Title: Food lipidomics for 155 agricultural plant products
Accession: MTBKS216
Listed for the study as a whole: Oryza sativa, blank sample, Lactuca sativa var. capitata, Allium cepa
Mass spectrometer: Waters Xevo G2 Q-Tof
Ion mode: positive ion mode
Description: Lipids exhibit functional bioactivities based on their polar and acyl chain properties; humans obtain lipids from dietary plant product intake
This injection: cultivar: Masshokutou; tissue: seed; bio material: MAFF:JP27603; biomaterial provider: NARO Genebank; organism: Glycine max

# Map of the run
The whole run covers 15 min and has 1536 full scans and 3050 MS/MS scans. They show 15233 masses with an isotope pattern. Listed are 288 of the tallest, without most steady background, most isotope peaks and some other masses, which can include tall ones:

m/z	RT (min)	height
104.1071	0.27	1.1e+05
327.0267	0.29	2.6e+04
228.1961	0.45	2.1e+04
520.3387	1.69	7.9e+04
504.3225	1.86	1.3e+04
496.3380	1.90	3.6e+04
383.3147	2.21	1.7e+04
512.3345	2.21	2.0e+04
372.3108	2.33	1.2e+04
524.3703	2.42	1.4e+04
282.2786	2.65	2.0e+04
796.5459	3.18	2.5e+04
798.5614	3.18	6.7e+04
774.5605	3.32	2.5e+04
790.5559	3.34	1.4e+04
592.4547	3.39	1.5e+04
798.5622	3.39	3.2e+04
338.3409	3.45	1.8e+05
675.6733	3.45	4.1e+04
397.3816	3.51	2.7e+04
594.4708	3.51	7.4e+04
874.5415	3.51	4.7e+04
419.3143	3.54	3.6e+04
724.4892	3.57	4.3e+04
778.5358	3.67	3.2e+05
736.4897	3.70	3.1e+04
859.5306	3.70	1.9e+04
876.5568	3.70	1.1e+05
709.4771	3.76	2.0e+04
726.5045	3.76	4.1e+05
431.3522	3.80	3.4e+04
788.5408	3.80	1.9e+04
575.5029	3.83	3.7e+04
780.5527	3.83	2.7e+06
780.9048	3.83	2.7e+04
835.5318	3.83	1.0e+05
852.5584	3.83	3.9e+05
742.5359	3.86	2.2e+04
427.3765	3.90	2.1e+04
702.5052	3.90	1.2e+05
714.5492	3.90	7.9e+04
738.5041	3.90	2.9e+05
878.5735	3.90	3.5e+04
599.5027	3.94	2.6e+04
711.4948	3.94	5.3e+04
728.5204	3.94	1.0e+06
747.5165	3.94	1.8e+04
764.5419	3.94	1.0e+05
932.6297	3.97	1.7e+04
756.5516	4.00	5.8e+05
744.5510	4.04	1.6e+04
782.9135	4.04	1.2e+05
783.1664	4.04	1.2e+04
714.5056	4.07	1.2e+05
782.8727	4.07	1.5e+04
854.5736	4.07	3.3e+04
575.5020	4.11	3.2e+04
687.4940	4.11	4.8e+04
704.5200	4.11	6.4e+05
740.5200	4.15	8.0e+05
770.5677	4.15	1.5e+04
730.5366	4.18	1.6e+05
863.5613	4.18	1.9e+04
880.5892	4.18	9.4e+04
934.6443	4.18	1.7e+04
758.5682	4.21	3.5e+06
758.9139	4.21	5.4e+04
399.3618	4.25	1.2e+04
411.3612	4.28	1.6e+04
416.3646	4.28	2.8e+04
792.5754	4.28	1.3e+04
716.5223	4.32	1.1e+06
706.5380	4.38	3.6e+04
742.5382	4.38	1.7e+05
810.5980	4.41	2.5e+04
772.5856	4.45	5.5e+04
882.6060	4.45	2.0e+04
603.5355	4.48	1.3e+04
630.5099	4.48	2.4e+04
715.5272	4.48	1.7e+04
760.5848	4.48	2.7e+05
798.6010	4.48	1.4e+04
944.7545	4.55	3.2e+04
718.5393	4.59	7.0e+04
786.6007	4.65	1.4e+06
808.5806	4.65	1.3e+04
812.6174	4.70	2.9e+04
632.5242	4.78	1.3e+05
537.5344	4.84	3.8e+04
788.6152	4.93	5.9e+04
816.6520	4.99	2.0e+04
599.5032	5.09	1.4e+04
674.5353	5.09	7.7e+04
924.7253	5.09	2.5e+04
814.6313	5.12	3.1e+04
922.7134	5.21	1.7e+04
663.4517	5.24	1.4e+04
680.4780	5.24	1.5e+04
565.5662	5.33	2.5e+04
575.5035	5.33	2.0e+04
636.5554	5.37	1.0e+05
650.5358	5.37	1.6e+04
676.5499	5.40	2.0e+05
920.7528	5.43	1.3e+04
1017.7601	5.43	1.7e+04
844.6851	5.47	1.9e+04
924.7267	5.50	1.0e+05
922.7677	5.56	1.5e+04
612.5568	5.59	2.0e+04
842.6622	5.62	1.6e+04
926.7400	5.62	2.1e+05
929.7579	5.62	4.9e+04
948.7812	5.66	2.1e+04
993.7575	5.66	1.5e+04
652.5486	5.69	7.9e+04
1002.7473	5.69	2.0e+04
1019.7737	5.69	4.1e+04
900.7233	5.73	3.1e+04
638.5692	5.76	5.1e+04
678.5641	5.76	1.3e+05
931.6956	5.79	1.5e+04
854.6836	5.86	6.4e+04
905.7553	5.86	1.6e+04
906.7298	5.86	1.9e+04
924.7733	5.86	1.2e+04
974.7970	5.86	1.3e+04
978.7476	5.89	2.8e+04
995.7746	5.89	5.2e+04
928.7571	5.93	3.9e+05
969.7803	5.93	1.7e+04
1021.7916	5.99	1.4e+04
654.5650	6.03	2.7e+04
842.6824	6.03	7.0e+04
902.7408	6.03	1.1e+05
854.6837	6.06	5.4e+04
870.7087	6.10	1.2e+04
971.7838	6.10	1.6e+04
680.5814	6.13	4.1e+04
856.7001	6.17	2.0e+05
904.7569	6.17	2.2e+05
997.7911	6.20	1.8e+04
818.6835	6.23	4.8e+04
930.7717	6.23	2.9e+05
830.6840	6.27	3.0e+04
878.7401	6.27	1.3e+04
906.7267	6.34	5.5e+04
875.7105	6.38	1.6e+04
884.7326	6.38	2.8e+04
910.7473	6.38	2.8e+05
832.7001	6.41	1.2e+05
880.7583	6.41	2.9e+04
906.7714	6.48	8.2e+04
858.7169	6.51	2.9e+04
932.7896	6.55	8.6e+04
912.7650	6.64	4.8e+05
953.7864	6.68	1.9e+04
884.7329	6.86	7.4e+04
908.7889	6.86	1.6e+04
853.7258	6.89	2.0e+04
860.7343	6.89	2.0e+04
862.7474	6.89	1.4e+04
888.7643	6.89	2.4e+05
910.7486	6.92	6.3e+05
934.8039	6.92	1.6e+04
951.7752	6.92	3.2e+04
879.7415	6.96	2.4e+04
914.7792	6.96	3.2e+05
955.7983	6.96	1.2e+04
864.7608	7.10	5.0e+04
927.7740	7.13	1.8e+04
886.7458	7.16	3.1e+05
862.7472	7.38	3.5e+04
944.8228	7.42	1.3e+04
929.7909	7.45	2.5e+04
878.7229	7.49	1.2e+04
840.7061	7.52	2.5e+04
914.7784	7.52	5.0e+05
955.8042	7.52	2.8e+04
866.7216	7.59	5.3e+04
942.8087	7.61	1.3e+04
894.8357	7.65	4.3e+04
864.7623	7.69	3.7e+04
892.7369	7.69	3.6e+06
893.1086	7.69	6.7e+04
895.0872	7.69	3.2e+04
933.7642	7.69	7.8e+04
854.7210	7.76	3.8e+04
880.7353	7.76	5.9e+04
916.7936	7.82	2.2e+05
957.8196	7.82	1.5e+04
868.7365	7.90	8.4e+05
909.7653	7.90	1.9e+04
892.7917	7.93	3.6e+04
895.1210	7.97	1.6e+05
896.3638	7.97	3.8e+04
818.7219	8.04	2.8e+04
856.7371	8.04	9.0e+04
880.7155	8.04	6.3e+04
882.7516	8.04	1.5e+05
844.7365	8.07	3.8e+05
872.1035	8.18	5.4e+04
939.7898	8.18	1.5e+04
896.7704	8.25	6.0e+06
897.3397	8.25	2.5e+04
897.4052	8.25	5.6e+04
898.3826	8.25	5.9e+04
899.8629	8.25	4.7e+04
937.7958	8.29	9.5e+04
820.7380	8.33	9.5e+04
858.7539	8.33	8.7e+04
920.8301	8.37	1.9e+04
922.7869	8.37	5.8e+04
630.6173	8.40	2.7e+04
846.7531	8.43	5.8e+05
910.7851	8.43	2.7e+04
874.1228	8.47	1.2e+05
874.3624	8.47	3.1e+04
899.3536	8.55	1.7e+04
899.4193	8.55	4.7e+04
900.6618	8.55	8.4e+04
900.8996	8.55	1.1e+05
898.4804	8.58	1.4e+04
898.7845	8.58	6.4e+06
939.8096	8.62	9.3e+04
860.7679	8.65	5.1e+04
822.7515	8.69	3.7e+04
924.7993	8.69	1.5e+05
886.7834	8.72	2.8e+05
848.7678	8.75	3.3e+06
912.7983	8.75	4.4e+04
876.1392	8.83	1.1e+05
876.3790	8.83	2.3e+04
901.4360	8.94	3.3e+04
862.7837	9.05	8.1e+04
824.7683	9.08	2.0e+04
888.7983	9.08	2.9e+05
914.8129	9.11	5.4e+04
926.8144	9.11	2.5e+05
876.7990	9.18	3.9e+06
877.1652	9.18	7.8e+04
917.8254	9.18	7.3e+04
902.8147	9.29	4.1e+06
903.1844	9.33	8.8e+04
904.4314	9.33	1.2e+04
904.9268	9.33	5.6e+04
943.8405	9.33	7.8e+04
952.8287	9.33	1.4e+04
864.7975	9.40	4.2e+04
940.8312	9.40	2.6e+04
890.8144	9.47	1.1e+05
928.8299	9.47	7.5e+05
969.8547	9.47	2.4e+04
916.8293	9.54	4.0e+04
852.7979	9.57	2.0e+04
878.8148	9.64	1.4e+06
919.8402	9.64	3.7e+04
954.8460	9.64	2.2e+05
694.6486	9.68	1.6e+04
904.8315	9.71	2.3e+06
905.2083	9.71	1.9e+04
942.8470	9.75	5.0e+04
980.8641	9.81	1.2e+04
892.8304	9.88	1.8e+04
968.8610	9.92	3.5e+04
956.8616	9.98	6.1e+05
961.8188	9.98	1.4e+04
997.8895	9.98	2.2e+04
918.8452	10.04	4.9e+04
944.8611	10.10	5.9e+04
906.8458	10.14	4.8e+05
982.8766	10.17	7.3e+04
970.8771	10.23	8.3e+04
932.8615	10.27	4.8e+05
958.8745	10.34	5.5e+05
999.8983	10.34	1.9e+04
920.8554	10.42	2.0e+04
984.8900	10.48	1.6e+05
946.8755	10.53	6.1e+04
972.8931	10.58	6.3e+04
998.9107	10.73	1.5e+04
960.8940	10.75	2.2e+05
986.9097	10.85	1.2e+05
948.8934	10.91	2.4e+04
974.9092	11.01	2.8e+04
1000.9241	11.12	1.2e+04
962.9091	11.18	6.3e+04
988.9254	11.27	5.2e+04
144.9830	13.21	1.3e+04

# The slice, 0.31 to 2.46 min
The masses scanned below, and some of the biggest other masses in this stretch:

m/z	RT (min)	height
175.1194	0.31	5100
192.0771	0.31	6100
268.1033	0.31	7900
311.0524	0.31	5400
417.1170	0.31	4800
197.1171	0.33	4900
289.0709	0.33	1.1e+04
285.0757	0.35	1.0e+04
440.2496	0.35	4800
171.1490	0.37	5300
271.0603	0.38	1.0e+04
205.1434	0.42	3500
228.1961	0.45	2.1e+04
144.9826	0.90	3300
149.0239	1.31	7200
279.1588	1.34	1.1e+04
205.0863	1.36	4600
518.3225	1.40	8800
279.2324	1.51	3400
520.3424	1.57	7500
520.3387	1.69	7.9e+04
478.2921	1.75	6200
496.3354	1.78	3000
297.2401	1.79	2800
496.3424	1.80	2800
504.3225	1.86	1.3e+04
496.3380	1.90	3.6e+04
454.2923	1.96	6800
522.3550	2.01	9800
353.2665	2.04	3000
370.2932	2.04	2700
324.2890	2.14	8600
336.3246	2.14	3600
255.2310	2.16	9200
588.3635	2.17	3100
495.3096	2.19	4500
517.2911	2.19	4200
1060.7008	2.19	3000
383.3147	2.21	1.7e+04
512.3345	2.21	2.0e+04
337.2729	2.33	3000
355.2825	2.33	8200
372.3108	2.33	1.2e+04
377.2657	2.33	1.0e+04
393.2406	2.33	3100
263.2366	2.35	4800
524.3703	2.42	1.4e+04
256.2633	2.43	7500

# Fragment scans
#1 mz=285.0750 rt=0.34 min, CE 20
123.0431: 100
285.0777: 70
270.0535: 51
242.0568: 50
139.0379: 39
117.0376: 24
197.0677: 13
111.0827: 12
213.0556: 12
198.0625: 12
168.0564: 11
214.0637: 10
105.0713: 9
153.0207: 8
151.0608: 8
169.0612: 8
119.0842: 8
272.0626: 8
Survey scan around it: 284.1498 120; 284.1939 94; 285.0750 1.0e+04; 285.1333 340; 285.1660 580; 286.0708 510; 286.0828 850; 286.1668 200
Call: Composition C16H13O5+; not identified further. (p = 0.99).
Peak assignments:
m/z 123.0431 C7H7O2+
m/z 168.0564 C12H8O+•
m/z 213.0556 C13H9O3+
m/z 242.0568 C14H10O4+•
m/z 270.0535 C15H10O5+•
m/z 285.0777 C16H13O5+ (precursor)

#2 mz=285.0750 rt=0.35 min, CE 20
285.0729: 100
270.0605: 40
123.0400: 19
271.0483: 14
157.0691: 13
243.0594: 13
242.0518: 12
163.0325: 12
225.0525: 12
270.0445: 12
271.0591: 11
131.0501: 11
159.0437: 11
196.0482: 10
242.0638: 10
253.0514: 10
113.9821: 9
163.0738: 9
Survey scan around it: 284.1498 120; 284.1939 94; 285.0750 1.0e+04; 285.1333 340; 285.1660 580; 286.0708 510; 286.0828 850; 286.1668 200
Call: No confident formula. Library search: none.

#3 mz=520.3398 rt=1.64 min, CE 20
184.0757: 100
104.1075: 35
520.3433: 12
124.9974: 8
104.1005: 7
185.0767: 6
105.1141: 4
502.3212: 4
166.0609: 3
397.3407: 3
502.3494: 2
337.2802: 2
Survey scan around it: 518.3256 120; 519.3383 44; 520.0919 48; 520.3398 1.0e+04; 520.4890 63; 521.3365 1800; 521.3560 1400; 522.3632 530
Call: [M+H]+ of LPC 18:2, C26H50NO7P; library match, given at the level the spectrum supports. Class: lysophosphatidylcholine.
Peak assignments:
m/z 104.1075 C5H14NO+
m/z 184.0757 C12H10NO+
m/z 520.3433 C26H51NO7P+ (precursor)

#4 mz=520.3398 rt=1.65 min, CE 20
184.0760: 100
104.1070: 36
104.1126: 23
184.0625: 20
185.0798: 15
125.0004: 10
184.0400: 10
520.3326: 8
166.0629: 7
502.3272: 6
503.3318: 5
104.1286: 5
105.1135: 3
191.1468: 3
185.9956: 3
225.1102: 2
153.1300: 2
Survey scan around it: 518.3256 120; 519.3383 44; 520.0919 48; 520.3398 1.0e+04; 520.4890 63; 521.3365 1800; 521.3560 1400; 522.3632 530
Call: Level 3: C26H50NO7P | [M+H]+ | LPC 18:2 or isomer. The chain is known only by its carbons and double bonds. (lysophosphatidylcholine).
Peak assignments:
m/z 104.1070 C5H14NO+
m/z 125.0004 C2H6O4P+
m/z 166.0629 C5H13NO3P+
m/z 184.0760 C12H10NO+
m/z 502.3272 C26H49NO6P+

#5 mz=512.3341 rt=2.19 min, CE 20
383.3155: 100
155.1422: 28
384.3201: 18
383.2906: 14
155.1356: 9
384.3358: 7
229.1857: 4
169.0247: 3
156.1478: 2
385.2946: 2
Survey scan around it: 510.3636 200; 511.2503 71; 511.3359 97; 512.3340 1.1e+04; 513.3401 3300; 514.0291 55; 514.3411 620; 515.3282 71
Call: [M+NH4]+ of C24H47O8P; a weak lead is CCCCCCCCCC(=O)OCC(COP(=O)(O)OC)OC(=O)CCCCCCCCC or something close to it. A better scan would help confirm this. (p = 0.68).
Peak assignments:
m/z 155.1422 C10H19O+
m/z 383.2906 C19H44O5P+
m/z 383.3155 C23H43O4+
Structure candidates for C24H47O8P [M+NH4]+, most likely first:
0.18 CCCCCCCCCC(=O)OCC(COP(=O)(O)OC)OC(=O)CCCCCCCCC
0.05 CCCCCCCCCCCCC(=O)OCC(COP(=O)(O)OC)OC(=O)CCCCCC
0.03 CCCCCCCCCC(=O)OCC(COP(=O)(O)OCC)OC(=O)CCCCCCCC
0.74 not listed

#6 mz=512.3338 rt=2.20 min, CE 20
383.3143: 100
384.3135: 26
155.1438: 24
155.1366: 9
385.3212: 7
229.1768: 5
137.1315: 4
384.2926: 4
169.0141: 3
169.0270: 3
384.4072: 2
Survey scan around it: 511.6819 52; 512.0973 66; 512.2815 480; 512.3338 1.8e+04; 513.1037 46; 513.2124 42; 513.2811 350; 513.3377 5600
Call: [M+NH4]+ of C24H47O8P, probably CCCCCCCCCC(=O)OCC(COP(=O)(O)OC)OC(=O)CCCCCCCCC. (p = 0.82).
Peak assignments:
m/z 137.1315 C10H17+
m/z 155.1438 C10H19O+ (*C(=O)CCCCCCCCC)
m/z 383.3143 C23H43O4+ (*CC(COC(=O)CCCCCCCCC)OC(=O)CCCCCCCCC)
Structure candidates for C24H47O8P [M+NH4]+, most likely first:
0.82 CCCCCCCCCC(=O)OCC(COP(=O)(O)OC)OC(=O)CCCCCCCCC
0.18 not listed

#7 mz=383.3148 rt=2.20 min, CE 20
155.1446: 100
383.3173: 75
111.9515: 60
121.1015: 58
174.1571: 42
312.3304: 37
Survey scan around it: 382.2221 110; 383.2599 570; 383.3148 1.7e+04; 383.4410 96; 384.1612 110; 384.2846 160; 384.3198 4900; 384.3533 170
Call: Comes out with scan 6, whose fragments include this mass, so it may be a piece broken off in the ion source. Without that clue: Best ion formula, uncertain: C23H43O4+. Possibly formed in the source.

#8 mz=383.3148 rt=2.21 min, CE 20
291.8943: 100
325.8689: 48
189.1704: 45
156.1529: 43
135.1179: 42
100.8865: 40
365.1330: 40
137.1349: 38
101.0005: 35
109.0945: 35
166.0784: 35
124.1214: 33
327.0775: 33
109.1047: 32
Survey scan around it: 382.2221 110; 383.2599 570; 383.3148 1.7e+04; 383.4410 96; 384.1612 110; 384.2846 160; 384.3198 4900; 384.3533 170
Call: Elutes with scan 6, whose fragments include this mass, so it may be a piece formed before the scan. From this scan alone: Best ion formula, uncertain: C23H43O4+. Possibly formed in the source. Some main peaks are unassigned, so the spectrum may be mixed.

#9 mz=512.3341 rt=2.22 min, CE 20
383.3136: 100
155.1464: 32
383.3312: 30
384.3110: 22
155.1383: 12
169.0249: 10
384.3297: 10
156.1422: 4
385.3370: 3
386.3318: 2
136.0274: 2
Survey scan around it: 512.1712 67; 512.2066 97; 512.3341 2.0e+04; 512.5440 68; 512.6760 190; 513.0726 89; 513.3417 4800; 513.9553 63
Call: Best ion formula, uncertain: C24H51NO8P+. A better scan would help confirm this. (p = 0.71).
Peak assignments:
m/z 383.3136 C23H43O4+
m/z 384.3110 C22H42NO4+

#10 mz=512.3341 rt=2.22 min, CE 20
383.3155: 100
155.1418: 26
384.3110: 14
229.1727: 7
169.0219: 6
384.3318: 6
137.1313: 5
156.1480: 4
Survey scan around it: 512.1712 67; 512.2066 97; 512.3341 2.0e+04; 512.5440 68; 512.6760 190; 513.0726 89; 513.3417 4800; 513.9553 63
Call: [M+NH4]+ of C24H47O8P, probably CCCCCCCCCC(=O)OCC(COP(=O)(O)OC)OC(=O)CCCCCCCCC. (p = 0.83).
Peak assignments:
m/z 383.3155 C23H43O4+ (*CC(COC(=O)CCCCCCCCC)OC(=O)CCCCCCCCC)
m/z 384.3110 C22H42NO4+
Structure candidates for C24H47O8P [M+NH4]+, most likely first:
0.83 CCCCCCCCCC(=O)OCC(COP(=O)(O)OC)OC(=O)CCCCCCCCC
0.17 not listed

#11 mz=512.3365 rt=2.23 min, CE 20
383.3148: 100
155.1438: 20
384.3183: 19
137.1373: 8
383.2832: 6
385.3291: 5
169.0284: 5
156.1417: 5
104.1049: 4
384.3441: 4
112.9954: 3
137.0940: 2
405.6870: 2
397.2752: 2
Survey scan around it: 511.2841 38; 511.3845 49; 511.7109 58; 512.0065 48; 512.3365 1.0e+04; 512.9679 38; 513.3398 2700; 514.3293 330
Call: [M+NH4]+ of C24H47O8P, probably CCCCCCCCCC(=O)OCC(COP(=O)(O)OC)OC(=O)CCCCCCCCC. (p = 0.81).
Peak assignments:
m/z 155.1438 C10H19O+ (*C(=O)CCCCCCCCC)
m/z 383.3148 C23H43O4+ (*CC(COC(=O)CCCCCCCCC)OC(=O)CCCCCCCCC)
m/z 385.3291 C23H45O4+ (*CC(COC(=O)CCCCCCCCC)OC(=O)CCCCCCCCC)
Structure candidates for C24H47O8P [M+NH4]+, most likely first:
0.81 CCCCCCCCCC(=O)OCC(COP(=O)(O)OC)OC(=O)CCCCCCCCC
0.19 not listed

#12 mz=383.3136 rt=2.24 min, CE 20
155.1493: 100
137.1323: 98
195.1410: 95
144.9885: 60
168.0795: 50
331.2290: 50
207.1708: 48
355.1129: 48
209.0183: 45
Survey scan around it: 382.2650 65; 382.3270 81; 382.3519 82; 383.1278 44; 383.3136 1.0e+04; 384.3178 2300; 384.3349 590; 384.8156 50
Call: Comes out with scan 6, whose fragments include this mass, so it may be a piece formed before the scan. Without that clue: Best ion formula, uncertain: C23H43O4+. Possibly formed in the source. Some main peaks are unassigned, so the spectrum may be mixed.

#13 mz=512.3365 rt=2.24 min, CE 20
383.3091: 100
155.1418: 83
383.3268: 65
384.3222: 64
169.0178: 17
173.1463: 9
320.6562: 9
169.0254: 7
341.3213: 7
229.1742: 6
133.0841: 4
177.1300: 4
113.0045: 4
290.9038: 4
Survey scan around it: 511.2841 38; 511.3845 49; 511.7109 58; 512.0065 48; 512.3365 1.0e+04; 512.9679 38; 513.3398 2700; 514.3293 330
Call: Best ion formula, uncertain: C24H51NO8P+. A better scan would help confirm this.

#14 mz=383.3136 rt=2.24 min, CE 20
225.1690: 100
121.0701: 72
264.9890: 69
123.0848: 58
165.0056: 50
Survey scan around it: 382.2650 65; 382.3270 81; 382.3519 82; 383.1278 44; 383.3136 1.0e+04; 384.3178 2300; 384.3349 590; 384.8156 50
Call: Elutes with scan 6, whose fragments include this mass, so it may be a piece broken off in the ion source. Going by this scan only: Best ion formula, uncertain: C23H43O4+. Possibly formed in the source. Some main peaks are unassigned, so the spectrum may be mixed.

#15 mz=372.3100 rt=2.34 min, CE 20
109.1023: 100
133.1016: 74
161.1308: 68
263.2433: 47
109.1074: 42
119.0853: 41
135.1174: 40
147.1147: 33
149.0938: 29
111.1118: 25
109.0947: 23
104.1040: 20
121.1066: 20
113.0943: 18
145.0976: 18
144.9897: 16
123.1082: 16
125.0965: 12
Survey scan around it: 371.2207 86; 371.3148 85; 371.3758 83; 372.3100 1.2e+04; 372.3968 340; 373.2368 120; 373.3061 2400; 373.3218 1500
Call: Composition C21H42NO4+; not identified further. Some main peaks are unassigned, so the spectrum may be mixed.

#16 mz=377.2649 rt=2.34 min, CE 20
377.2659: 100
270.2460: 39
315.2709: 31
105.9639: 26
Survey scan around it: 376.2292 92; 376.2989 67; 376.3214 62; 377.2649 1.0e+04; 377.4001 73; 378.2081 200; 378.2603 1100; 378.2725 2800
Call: Appears at about the same time as scan 15, and together they fit one molecule, C21H38O4, as [M+NH4]+ there and [M+Na]+ here. So this ion is probably C21H38NaO4+.

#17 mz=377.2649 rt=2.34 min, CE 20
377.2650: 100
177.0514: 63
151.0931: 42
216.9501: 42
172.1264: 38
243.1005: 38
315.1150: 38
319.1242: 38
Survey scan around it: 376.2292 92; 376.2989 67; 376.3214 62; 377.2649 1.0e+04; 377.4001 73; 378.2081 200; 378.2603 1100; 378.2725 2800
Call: Elutes with scan 15, and the two masses fit one molecule, C21H38O4, as [M+NH4]+ there and [M+Na]+ here. So this ion is probably C21H38NaO4+.

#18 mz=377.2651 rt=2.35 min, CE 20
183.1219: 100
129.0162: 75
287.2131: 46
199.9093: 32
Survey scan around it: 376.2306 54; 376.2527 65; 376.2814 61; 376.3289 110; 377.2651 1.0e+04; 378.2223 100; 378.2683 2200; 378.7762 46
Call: Appears at about the same time as scan 15, and the two masses fit one molecule, C21H38O4, as [M+NH4]+ there and [M+Na]+ here. So this ion is probably C21H38NaO4+.

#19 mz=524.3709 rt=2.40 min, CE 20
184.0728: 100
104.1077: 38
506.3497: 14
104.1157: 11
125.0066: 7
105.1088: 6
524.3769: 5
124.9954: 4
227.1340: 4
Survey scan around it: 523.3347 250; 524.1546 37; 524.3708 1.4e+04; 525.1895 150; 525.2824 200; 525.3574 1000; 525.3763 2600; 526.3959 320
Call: LPC 18:0, C26H54NO7P, [M+H]+; lysophosphatidylcholine by its class-specific fragments.
Peak assignments:
m/z 104.1077 C5H14NO+
m/z 184.0728 C5H15NO4P+
m/z 524.3769 C26H55NO7P+ (precursor)

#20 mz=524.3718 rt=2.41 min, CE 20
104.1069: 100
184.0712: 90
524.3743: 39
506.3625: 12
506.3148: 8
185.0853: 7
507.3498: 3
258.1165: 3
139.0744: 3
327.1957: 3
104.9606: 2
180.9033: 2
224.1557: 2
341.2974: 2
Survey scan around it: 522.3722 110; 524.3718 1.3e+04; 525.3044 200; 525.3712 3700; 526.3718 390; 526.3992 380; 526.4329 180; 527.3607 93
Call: Lipid LPC 18:0 (C26H54NO7P, [M+H]+), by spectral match. Branching and the place of the chain on the backbone are not determined. Compound class: lysophosphatidylcholine.
Peak assignments:
m/z 104.1069 C5H14NO+
m/z 506.3625 C26H53NO6P+
m/z 524.3743 C26H55NO7P+ (precursor)

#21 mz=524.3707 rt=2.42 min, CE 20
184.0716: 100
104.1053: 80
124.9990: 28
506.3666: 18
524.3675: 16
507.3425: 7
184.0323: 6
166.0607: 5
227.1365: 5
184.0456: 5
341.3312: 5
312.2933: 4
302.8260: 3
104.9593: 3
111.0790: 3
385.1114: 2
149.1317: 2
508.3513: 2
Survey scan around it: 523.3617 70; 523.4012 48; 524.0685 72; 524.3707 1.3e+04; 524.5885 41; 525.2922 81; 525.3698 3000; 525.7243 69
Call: Composition C26H55NO7P+; not identified further. A better scan would help confirm this.

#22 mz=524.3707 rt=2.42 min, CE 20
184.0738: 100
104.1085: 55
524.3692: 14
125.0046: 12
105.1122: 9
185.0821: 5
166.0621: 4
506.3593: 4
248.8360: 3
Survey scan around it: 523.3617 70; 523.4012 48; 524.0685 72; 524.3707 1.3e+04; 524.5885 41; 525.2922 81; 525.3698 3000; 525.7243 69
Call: Lipid: LPC 18:0 (C26H54NO7P, [M+H]+).
Peak assignments:
m/z 166.0621 C5H13NO3P+
m/z 184.0738 C5H15NO4P+
m/z 524.3692 C26H55NO7P+ (precursor)

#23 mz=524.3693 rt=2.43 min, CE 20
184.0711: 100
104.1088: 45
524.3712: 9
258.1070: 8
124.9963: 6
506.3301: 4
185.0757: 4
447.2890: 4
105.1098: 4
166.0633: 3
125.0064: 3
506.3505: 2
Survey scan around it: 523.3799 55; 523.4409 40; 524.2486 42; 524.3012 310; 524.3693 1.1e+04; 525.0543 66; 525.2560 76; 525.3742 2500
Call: Composition C26H55NO7P+; not identified further. A better scan would help confirm this.

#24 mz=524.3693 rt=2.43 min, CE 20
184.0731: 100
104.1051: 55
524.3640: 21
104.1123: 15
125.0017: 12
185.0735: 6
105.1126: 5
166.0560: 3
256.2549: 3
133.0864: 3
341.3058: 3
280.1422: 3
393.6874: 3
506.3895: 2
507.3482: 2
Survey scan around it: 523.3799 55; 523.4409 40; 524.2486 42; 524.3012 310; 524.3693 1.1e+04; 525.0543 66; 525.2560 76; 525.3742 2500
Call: Composition C26H55NO7P+; not identified further. (p = 0.97). Class: Glycerophospholipids. A better scan would help confirm this.
Peak assignments:
m/z 184.0731 C5H15NO4P+

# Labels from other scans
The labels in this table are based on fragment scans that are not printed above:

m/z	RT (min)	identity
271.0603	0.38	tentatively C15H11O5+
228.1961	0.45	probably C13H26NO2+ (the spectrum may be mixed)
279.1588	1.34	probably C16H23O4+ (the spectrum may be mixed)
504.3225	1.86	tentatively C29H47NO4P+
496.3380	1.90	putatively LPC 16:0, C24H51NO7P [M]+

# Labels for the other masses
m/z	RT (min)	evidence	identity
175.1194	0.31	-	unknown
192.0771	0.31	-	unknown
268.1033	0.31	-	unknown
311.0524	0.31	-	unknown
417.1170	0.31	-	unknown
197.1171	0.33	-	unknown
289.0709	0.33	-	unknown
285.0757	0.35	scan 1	C16H13O5+
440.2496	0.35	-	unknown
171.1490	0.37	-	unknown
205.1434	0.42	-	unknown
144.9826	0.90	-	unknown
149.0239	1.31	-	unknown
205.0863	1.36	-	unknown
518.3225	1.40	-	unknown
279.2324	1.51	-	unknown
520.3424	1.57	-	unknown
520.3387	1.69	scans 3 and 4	putatively LPC 18:2, C26H50NO7P [M+H]+
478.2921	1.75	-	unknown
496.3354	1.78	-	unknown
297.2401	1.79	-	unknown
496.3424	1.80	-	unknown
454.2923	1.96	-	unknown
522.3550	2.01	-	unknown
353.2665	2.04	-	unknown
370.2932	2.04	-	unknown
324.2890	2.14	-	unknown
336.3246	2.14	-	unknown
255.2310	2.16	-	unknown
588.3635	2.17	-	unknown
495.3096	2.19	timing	probably [M+H]+ of the molecule that gives 512.3345 (C24H47O8P)
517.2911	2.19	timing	probably [M+Na]+ of the molecule that gives 512.3345 (C24H47O8P)
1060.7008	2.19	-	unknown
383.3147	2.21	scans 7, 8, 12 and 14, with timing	C23H43O4+, probably an in-source fragment of the molecule that gives 512.3345 (C24H47O8P)
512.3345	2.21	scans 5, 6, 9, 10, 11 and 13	likely CCCCCCCCCC(=O)OCC(COP(=O)(O)OC)OC(=O)CCCCCCCCC, C24H47O8P [M+NH4]+
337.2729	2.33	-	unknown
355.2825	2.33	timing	probably [M+H]+ of the molecule that gives 372.3108 (C21H38O4)
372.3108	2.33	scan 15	probably C21H42NO4+ (the spectrum may be mixed), which with 355.2825, 377.2657 and 393.2406 fits [M+NH4]+ of C21H38O4
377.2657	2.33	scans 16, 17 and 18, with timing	probably [M+Na]+ of the molecule that gives 372.3108 (C21H38O4)
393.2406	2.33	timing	probably [M+K]+ of the molecule that gives 372.3108 (C21H38O4)
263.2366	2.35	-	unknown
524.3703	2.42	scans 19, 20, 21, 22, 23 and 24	LPC 18:0, C26H54NO7P [M+H]+
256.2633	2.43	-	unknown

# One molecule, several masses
- At 2.21 min, 4 masses probably come from one molecule, likely CCCCCCCCCC(=O)OCC(COP(=O)(O)OC)OC(=O)CCCCCCCCC (C24H47O8P): 512.3345 [M+NH4]+, 495.3096 [M+H]+, 517.2911 [M+Na]+ and 383.3147 fragment.
- At 2.33 min, 4 masses probably come from one molecule, C21H38O4: 372.3108 [M+NH4]+, 355.2825 [M+H]+, 377.2657 [M+Na]+ and 393.2406 [M+K]+.